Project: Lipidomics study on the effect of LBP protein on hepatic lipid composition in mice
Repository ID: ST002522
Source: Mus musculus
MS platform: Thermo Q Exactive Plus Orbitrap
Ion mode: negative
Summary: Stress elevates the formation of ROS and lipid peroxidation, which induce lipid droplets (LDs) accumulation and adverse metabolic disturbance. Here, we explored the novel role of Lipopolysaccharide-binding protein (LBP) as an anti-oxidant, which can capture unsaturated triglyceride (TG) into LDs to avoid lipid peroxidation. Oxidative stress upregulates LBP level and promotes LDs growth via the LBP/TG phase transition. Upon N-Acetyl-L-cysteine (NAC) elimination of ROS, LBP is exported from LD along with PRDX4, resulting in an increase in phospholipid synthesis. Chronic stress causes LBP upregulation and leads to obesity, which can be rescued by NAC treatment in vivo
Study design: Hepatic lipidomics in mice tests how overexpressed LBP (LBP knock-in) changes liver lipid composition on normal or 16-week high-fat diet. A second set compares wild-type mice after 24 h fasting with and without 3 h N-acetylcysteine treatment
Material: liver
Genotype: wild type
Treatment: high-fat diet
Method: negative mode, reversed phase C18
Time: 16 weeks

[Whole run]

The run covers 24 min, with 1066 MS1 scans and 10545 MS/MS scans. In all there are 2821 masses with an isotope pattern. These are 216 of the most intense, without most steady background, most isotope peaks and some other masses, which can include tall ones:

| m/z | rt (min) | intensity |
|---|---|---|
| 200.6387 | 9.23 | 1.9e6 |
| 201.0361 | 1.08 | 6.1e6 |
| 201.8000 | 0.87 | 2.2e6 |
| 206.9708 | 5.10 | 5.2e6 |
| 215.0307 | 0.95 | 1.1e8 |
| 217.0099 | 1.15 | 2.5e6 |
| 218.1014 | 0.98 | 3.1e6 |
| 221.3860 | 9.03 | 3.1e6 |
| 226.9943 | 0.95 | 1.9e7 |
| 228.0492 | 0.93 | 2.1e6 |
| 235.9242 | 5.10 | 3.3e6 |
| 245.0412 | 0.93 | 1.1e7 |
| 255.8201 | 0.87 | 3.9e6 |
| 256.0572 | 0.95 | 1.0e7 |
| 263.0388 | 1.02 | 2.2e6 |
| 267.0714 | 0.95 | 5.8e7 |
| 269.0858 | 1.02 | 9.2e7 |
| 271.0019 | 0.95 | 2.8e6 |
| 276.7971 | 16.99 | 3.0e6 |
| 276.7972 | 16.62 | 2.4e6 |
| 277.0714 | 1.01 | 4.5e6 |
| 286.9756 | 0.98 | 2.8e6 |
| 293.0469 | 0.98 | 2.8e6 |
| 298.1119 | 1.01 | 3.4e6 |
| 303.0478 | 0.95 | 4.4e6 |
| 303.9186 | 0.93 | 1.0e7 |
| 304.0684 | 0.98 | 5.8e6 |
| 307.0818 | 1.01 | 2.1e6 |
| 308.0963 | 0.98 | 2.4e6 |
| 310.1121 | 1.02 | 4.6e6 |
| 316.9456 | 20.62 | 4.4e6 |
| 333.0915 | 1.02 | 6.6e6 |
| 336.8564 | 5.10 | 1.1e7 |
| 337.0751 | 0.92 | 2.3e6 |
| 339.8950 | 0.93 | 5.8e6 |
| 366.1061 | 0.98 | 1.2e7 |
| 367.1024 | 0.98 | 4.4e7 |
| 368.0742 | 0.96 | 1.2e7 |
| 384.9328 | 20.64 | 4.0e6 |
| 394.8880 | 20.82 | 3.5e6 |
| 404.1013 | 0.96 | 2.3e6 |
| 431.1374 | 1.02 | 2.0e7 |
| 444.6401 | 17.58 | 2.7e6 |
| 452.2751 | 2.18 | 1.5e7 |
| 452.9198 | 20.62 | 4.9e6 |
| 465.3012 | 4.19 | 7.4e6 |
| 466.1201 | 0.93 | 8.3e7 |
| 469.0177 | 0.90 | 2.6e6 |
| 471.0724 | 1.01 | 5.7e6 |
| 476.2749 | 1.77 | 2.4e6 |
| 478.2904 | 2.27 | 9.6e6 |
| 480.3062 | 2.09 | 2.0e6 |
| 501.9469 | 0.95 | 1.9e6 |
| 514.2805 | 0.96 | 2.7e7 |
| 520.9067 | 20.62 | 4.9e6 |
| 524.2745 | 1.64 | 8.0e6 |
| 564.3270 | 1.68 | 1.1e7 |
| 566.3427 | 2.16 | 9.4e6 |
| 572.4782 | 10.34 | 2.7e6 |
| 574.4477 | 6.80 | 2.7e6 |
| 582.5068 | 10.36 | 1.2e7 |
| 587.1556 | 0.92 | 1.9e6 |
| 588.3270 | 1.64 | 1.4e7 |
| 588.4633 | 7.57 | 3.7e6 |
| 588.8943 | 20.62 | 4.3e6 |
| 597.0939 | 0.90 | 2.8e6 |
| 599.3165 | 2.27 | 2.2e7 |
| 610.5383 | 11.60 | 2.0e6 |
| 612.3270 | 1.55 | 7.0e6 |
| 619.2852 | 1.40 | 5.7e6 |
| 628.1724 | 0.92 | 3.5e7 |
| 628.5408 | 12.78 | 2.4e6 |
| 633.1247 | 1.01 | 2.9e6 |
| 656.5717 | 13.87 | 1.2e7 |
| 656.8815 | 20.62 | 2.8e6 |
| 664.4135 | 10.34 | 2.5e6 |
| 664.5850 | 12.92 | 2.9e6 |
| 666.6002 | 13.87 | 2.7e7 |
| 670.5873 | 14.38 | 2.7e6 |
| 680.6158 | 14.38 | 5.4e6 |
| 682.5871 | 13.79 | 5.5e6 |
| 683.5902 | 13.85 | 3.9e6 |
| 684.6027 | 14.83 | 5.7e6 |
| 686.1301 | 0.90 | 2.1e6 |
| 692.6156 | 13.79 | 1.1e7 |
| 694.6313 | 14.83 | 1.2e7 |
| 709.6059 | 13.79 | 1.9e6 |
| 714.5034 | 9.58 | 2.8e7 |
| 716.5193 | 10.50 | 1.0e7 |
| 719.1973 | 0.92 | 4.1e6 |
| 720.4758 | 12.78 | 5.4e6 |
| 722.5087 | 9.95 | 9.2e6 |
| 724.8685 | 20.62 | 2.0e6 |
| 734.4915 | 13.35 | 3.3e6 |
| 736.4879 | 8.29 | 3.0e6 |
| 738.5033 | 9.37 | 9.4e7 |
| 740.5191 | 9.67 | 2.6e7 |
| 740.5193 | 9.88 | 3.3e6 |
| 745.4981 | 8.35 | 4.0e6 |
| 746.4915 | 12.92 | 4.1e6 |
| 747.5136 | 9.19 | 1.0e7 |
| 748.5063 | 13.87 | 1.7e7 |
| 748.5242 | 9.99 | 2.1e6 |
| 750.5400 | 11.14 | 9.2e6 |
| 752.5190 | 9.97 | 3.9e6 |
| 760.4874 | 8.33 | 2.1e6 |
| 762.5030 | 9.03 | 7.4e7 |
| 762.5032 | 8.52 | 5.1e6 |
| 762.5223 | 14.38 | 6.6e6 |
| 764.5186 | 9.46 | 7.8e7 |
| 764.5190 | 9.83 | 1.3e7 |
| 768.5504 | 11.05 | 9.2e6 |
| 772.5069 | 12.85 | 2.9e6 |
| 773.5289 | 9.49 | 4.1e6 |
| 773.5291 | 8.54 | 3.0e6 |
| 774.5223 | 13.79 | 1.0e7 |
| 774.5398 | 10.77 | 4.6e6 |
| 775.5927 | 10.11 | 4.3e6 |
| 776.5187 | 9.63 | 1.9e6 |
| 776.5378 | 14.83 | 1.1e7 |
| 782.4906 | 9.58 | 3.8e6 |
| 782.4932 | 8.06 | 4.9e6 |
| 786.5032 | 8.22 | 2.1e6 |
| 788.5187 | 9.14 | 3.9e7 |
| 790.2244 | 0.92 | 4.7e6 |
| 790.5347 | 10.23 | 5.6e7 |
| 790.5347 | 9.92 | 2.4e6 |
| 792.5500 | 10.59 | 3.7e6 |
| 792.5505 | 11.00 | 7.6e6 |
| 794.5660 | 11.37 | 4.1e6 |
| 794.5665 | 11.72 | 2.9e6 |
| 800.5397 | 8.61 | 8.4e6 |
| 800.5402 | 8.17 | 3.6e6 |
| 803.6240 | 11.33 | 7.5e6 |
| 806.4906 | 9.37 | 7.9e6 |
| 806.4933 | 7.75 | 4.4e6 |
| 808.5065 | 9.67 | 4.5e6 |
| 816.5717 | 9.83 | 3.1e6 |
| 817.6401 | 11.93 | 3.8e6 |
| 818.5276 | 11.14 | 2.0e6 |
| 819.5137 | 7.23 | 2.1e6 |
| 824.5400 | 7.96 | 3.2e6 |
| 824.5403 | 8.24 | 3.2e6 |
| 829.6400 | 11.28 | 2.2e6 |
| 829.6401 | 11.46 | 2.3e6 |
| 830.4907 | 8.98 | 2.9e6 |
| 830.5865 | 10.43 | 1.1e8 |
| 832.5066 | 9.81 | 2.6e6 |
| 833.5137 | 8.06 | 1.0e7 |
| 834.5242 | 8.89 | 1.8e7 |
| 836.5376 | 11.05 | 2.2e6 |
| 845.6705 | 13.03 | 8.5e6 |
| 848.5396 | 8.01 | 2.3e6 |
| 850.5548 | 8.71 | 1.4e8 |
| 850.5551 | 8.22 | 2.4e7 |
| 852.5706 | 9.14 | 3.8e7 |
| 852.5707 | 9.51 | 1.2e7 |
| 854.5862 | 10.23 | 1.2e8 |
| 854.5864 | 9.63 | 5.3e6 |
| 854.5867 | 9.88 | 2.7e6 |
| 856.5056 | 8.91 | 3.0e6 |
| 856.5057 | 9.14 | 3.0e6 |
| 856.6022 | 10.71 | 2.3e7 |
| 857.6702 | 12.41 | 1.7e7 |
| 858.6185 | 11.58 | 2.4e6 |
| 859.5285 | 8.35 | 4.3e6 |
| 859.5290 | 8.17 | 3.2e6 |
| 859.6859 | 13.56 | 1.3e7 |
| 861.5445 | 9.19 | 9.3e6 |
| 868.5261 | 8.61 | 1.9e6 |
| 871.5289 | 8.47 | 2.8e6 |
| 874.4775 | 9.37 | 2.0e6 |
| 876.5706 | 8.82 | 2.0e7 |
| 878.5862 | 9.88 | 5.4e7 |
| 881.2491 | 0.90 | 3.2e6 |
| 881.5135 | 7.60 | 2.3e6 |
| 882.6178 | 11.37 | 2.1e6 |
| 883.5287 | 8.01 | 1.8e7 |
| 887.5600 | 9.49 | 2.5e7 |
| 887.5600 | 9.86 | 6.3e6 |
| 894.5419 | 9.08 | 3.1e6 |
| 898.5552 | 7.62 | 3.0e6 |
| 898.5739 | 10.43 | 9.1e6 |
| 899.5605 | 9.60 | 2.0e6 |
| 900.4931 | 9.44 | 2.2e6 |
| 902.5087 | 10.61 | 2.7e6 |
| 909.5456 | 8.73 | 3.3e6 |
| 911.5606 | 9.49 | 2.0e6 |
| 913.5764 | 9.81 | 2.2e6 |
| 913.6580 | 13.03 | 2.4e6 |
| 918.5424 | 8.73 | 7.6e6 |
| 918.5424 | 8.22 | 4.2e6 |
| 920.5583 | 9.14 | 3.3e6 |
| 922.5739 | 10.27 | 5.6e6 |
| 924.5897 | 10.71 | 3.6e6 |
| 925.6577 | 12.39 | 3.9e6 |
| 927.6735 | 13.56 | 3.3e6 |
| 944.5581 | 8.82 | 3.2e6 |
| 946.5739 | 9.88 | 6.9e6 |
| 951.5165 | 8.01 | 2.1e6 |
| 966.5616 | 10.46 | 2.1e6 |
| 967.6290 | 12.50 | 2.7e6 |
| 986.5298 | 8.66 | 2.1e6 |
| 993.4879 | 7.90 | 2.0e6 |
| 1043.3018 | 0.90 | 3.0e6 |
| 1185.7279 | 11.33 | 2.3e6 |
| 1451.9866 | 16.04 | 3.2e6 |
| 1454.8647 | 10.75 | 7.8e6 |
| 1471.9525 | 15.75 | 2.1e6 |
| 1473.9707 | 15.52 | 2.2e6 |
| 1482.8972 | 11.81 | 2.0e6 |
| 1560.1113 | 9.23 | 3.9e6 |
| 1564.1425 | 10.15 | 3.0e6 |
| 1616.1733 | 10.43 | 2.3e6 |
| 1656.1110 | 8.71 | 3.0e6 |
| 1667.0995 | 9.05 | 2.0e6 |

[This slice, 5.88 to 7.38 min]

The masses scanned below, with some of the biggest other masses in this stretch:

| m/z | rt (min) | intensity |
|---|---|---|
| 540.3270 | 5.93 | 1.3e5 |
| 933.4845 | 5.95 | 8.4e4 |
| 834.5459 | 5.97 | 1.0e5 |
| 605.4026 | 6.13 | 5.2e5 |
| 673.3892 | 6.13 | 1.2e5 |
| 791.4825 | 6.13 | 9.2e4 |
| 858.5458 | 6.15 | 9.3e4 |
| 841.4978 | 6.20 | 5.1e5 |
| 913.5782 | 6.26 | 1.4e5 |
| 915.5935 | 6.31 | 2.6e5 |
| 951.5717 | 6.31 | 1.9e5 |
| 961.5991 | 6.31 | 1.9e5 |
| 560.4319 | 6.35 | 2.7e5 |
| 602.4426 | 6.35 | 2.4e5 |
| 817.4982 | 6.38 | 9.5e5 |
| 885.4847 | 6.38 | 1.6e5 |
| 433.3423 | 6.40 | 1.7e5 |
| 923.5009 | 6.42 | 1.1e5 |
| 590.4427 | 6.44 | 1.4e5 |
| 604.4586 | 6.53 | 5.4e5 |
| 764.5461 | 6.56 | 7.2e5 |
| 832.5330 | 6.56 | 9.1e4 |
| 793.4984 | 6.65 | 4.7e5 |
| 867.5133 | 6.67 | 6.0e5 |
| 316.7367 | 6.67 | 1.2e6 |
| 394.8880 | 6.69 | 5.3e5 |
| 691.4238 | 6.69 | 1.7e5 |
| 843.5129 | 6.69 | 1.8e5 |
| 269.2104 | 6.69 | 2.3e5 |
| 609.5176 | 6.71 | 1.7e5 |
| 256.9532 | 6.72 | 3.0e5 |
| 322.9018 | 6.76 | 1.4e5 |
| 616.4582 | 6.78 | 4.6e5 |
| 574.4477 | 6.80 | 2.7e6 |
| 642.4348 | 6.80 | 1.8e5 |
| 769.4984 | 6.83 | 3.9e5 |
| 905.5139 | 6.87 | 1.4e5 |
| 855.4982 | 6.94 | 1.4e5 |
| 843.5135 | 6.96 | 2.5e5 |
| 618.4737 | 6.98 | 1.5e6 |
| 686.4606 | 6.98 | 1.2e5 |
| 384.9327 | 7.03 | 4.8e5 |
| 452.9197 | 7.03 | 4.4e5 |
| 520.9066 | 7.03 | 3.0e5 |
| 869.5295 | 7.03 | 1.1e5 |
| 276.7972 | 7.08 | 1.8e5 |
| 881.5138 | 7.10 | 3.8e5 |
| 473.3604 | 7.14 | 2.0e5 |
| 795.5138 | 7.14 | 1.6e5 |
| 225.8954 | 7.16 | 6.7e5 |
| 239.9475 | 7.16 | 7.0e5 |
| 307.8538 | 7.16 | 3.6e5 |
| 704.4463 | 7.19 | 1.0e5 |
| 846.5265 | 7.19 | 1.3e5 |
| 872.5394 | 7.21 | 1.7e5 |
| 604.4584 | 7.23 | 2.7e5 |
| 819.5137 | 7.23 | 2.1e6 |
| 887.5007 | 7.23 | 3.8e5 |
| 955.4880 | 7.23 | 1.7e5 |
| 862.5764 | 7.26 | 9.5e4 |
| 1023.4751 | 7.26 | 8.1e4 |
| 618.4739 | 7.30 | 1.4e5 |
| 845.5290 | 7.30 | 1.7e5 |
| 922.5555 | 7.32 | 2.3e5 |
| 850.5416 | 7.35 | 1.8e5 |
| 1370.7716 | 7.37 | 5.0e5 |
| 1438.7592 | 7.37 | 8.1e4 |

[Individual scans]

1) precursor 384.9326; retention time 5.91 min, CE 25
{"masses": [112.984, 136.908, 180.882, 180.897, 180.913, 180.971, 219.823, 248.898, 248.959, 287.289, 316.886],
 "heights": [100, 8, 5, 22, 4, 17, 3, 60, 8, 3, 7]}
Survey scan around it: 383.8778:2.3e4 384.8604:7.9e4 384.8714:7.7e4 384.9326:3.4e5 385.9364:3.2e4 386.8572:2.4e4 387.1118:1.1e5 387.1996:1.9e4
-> Reads as inorganic or metal-containing ion.

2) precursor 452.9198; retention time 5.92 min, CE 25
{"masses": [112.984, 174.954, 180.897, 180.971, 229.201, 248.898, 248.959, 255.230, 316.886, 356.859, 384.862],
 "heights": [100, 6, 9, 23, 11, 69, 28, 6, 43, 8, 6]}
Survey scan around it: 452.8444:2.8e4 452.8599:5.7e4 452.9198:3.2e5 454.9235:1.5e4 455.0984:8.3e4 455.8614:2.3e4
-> Reads as inorganic or metal-containing ion.

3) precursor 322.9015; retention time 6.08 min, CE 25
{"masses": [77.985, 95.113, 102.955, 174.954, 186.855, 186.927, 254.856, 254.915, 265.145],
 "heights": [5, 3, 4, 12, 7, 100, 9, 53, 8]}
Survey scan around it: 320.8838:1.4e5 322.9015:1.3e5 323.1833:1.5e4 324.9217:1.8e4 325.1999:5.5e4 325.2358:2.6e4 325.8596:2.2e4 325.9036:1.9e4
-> Reads as inorganic or metal-containing ion.

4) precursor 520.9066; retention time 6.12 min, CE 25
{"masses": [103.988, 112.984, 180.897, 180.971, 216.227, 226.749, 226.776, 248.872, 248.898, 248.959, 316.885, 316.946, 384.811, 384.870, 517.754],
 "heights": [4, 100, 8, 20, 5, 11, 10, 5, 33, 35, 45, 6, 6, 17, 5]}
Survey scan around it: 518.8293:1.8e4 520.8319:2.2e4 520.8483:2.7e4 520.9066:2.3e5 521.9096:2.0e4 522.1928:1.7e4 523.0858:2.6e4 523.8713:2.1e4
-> Reads as inorganic or metal-containing ion.

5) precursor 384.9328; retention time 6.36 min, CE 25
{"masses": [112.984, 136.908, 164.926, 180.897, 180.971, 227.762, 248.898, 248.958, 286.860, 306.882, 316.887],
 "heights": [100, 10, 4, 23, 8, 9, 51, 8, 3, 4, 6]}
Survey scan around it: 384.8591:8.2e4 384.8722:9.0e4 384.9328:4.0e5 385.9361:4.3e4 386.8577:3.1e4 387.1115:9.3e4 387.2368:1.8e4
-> Reads as inorganic or metal-containing ion.

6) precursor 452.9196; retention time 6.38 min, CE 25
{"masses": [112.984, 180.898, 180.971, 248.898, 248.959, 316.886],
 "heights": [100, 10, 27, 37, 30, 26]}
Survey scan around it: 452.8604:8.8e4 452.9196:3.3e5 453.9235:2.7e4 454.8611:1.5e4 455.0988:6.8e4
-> Reads as inorganic or metal-containing ion.

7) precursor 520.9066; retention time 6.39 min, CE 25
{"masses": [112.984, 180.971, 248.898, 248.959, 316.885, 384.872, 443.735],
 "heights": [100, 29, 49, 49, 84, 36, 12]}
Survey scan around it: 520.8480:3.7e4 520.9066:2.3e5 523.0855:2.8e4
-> Reads as inorganic or metal-containing ion.

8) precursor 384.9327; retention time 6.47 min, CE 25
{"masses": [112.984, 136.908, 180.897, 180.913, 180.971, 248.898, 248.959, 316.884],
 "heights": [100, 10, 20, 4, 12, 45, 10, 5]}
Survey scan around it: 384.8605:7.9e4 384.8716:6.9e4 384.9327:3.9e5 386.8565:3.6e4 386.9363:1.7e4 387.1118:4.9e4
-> Reads as inorganic or metal-containing ion.

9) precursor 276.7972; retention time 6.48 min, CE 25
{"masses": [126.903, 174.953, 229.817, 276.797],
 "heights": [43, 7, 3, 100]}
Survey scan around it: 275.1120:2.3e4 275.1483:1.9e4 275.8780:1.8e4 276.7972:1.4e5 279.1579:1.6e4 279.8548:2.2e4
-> Reads as inorganic or metal-containing ion. A better scan would help confirm this.

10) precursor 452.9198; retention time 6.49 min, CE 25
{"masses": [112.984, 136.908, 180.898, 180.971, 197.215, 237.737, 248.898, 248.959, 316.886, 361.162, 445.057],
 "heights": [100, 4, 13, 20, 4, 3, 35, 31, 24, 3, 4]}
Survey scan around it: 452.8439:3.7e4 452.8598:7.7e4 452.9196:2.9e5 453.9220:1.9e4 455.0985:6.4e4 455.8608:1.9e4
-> Reads as inorganic or metal-containing ion.

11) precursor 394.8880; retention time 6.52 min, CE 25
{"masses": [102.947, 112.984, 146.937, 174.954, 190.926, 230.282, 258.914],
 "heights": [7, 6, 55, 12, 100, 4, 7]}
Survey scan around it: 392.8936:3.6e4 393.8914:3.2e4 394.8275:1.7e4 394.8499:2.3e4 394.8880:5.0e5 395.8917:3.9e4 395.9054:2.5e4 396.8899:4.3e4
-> Reads as inorganic or metal-containing ion.

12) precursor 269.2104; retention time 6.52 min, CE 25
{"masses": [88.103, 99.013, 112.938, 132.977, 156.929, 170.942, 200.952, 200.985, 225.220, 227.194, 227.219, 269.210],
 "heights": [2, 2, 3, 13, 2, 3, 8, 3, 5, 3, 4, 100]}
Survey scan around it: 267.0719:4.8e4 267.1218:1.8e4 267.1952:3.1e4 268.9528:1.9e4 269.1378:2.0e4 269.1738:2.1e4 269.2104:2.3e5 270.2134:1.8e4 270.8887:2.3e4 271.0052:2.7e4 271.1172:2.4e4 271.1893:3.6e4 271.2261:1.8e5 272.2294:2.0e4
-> Best ion formula, uncertain: C16H29O3-. A better scan would help confirm this.

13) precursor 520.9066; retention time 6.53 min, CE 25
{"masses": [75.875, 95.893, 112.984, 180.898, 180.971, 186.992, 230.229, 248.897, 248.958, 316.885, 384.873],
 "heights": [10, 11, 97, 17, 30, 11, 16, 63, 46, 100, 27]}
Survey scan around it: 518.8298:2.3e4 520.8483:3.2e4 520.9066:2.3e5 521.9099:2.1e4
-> Reads as inorganic or metal-containing ion.

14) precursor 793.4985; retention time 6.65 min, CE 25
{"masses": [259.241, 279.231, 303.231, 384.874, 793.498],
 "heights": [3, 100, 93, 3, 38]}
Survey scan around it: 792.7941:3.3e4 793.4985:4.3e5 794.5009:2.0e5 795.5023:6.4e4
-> Best ion formula, uncertain: C44H74O10P-.
Peak assignments:
m/z 279.231 C18H31O2-
m/z 303.231 C20H31O2-
m/z 793.498 C44H74O10P- (precursor)

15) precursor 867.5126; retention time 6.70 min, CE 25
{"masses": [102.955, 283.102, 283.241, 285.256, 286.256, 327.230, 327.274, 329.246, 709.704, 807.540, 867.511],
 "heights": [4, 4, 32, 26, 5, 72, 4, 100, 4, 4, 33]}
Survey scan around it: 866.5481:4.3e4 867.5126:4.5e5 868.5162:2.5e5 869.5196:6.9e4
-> Ion C50H76O10P-, likely [M-H]- of C50H77O10P; structure open.
Peak assignments:
m/z 283.241 C21H31-
m/z 327.230 C22H31O2-
m/z 329.246 C22H33O2-
m/z 867.511 C50H76O10P- (precursor)

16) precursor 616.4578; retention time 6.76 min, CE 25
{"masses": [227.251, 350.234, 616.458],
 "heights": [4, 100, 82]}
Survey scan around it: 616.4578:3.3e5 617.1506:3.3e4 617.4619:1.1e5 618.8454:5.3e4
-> Best ion formula, uncertain: C34H66NO6S-.
Candidates for C34H67NO6S [M-H]-, with the chance of each:
0.22 CC(C)CCCCCCCC=CCCC(O)CC(=O)NC(CS(=O)(=O)O)C(O)CCCCCCCCCCCC(C)C
0.04 Flavocristamide A, CC(C)CCCCCCCCCC=CC(O)C(CS(=O)(=O)O)NC(=O)CC(O)CCCCCCCCCCCC(C)C
0.04 CCCCCCCCCCCCCC=CC(O)C(CS(=O)(=O)O)NC(=O)C(O)CCCCCCCCCCCCCC
0.03 CCCCCCCCC=CC(O)C(CS(=O)(=O)O)NC(=O)C(O)CCCCCCCCCCCCCCCCCCC
0.67 other
Peak assignments:
m/z 350.234 C17H36NO4S-
m/z 616.458 C34H66NO6S- (precursor)

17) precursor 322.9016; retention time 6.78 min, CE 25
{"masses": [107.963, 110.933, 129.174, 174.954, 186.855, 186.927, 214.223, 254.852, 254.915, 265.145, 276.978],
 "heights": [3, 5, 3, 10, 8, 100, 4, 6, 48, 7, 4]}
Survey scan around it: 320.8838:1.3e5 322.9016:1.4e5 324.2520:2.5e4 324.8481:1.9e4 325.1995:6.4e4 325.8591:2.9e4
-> Reads as inorganic or metal-containing ion.

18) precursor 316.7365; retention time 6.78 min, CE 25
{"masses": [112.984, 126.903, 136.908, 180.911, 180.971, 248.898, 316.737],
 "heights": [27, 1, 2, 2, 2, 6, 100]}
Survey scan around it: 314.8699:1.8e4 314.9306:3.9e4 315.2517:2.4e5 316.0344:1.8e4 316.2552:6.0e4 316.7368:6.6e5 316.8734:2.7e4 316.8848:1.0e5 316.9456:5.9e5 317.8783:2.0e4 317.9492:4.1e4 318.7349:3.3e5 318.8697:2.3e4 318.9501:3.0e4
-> Reads as inorganic or metal-containing ion. The spectrum may be mixed.

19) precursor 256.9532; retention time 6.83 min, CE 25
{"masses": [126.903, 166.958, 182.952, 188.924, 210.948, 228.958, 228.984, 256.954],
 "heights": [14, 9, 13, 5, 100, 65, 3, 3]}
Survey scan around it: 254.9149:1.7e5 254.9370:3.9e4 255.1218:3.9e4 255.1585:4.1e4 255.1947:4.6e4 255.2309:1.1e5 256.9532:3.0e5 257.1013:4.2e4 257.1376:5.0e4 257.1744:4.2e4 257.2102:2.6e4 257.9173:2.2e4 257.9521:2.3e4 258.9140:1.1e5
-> Reads as inorganic or metal-containing ion.

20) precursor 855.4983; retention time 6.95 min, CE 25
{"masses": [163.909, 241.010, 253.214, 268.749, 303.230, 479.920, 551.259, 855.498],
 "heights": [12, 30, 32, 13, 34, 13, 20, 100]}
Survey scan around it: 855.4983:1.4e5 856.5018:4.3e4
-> The fragments point to phosphatidylinositol: PI 16:1_20:4, C45H77O13P, [M-H]-.
Peak assignments:
m/z 241.010 C6H10O8P-
m/z 253.214 C16H29O2-
m/z 303.230 C20H31O2-
m/z 551.259 C25H44O11P-
m/z 855.498 C45H76O13P- (precursor)

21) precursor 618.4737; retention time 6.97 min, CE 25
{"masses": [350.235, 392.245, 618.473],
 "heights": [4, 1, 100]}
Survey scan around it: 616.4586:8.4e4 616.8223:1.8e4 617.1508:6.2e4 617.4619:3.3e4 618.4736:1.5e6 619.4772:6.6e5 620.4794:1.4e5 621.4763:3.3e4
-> Ion C34H68NO6S-, likely [M-H]- of C34H69NO6S; structure open. Likely class: Fatty Acyls.
Candidates for C34H69NO6S [M-H]-, with the chance of each:
0.39 Sulfobacin A, CC(C)CCCCCCCCCCCC(O)CC(=O)NC(CS(=O)(=O)O)C(O)CCCCCCCCCCCC(C)C
0.61 other
Peak assignments:
m/z 350.235 C17H36NO4S-
m/z 392.245 C19H38NO5S-
m/z 618.473 C34H68NO6S- (precursor)

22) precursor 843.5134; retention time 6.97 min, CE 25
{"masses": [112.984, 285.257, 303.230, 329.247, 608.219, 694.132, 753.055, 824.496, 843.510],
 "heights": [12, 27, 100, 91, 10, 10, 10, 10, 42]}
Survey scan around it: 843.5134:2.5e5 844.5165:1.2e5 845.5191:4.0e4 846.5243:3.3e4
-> Ion C48H76O10P-, likely [M-H]- of C48H77O10P; structure open.
Peak assignments:
m/z 285.257 C21H33-
m/z 303.230 C20H31O2-
m/z 329.247 C22H33O2-
m/z 843.510 C48H76O10P- (precursor)

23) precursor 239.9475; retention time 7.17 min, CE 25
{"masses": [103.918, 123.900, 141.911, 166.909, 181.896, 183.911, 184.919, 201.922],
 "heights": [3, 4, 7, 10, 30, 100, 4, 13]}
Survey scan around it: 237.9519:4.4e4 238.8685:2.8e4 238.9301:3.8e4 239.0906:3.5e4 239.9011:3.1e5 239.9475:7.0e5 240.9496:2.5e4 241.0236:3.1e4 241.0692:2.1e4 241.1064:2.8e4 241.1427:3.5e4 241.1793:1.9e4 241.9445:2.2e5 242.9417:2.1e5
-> Reads as inorganic or metal-containing ion.

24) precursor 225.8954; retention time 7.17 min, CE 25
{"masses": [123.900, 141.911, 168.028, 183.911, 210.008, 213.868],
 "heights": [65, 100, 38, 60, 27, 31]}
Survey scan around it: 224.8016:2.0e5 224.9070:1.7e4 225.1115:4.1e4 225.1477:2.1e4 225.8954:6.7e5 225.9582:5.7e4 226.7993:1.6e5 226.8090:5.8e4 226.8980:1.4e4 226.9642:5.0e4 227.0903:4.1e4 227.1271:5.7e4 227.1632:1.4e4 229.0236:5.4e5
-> Reads as inorganic or metal-containing ion.

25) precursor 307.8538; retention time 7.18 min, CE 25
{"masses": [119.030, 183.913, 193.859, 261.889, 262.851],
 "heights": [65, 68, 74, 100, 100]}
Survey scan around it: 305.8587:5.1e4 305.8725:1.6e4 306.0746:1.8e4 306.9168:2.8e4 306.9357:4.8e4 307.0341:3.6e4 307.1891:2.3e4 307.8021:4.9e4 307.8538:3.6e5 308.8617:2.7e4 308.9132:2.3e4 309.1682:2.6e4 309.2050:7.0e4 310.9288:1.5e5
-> Reads as inorganic or metal-containing ion.

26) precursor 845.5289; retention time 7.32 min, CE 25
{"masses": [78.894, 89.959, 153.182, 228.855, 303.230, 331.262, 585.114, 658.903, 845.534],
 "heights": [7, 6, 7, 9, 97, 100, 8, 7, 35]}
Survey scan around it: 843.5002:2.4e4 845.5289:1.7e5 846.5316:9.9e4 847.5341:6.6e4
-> Ion C48H78O10P-, likely [M-H]- of C48H79O10P; structure open.
Peak assignments:
m/z 303.230 C20H31O2-
m/z 331.262 C22H35O2-
m/z 845.534 C48H78O10P- (precursor)

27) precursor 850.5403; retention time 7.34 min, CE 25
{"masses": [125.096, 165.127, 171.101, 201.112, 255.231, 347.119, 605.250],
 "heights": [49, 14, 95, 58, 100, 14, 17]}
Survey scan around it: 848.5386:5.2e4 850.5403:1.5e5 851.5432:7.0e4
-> Unknown.

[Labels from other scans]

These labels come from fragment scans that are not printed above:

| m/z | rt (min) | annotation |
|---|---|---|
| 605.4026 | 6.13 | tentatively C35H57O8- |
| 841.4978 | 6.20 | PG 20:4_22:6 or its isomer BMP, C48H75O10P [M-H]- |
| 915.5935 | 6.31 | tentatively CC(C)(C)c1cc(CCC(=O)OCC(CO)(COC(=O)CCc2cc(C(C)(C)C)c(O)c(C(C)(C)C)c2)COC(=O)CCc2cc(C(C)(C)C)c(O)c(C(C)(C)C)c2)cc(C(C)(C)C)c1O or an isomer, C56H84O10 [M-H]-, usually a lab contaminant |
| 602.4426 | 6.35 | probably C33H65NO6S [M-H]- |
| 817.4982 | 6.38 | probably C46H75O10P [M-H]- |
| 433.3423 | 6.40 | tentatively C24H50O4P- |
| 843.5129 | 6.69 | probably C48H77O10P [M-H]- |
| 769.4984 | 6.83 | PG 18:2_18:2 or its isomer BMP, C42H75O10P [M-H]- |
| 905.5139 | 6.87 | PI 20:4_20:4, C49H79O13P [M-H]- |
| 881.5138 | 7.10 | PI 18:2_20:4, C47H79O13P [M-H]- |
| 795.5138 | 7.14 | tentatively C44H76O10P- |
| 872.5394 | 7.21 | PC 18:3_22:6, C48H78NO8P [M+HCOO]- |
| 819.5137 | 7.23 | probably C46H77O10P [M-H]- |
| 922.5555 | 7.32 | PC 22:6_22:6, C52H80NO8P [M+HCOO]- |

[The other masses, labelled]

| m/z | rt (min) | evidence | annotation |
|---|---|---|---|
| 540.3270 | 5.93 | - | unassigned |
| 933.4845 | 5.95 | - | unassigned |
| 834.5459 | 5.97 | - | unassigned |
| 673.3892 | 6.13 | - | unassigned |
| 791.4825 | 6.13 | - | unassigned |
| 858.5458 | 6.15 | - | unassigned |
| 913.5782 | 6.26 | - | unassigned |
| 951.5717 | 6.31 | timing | probably [M+Cl]- of the molecule that gives 915.5935 (C56H84O10), usually a lab contaminant |
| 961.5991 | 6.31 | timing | probably [M+HCOO]- of the molecule that gives 915.5935 (C56H84O10), usually a lab contaminant |
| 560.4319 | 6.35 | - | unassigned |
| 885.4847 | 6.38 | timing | probably [M-H+HCOONa]- of the molecule that gives 817.4982 (C46H75O10P) |
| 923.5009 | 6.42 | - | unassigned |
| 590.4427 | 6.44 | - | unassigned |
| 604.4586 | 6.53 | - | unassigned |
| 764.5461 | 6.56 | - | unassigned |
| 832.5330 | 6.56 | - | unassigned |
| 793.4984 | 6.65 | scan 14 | tentatively C44H74O10P- |
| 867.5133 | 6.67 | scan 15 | probably C50H77O10P [M-H]- |
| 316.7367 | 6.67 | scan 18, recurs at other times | probably an inorganic or metal-containing ion (perhaps background, or a peak's tail) |
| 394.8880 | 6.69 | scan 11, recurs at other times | probably an inorganic or metal-containing ion (perhaps background, or a peak's tail) |
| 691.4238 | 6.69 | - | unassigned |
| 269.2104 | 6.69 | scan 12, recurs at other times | tentatively C16H29O3- (perhaps background, or a peak's tail) |
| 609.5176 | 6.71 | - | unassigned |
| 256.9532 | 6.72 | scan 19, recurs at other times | probably an inorganic or metal-containing ion (perhaps background, or a peak's tail) |
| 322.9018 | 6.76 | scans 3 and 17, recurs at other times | probably an inorganic or metal-containing ion (perhaps background, or a peak's tail) |
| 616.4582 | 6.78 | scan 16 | tentatively C34H66NO6S- |
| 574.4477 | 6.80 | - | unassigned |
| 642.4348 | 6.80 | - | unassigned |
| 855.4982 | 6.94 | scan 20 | PI 16:1_20:4, C45H77O13P [M-H]- |
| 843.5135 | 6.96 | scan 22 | probably C48H77O10P [M-H]- |
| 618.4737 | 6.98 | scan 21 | probably C34H69NO6S [M-H]- |
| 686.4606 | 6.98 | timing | probably [M-H+HCOONa]- of the molecule that gives 618.4737 (C34H69NO6S) |
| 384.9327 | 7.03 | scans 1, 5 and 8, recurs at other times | probably an inorganic or metal-containing ion (perhaps background, or a peak's tail) |
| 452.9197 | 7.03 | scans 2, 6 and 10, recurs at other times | probably an inorganic or metal-containing ion (perhaps background, or a peak's tail) |
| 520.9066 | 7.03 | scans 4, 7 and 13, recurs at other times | probably an inorganic or metal-containing ion (perhaps background, or a peak's tail) |
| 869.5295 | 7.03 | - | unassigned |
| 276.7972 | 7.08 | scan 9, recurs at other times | probably an inorganic or metal-containing ion (perhaps background, or a peak's tail) |
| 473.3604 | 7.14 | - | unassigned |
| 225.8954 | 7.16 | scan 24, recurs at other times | probably an inorganic or metal-containing ion (perhaps background, or a peak's tail) |
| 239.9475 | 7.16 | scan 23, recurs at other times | probably an inorganic or metal-containing ion (perhaps background, or a peak's tail) |
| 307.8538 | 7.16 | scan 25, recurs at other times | probably an inorganic or metal-containing ion (perhaps background, or a peak's tail) |
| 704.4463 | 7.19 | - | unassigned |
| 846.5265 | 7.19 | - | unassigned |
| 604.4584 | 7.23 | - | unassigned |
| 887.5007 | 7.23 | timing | probably [M-H+HCOONa]- of the molecule that gives 819.5137 (C46H77O10P) |
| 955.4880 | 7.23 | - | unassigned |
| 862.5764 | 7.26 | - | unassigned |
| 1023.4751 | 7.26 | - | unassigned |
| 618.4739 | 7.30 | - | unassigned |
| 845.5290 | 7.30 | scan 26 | probably C48H79O10P [M-H]- |
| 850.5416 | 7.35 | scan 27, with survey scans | probably an isotope peak of 848.5400 |
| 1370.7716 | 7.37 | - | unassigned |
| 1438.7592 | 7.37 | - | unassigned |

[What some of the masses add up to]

- At 6.31 min, 3 masses probably come from one molecule, tentatively CC(C)(C)c1cc(CCC(=O)OCC(CO)(COC(=O)CCc2cc(C(C)(C)C)c(O)c(C(C)(C)C)c2)COC(=O)CCc2cc(C(C)(C)C)c(O)c(C(C)(C)C)c2)cc(C(C)(C)C)c1O or an isomer (C56H84O10), usually a lab contaminant: 915.5935 [M-H]-, 961.5991 [M+HCOO]- and 951.5717 [M+Cl]-.
- At 6.38 min, 2 masses probably come from one molecule, C46H75O10P: 817.4982 [M-H]- and 885.4847 [M-H+HCOONa]-.
- At 6.98 min, 2 masses probably come from one molecule, C34H69NO6S: 618.4737 [M-H]- and 686.4606 [M-H+HCOONa]-.
- At 7.23 min, 2 masses probably come from one molecule, C46H77O10P: 819.5137 [M-H]- and 887.5007 [M-H+HCOONa]-.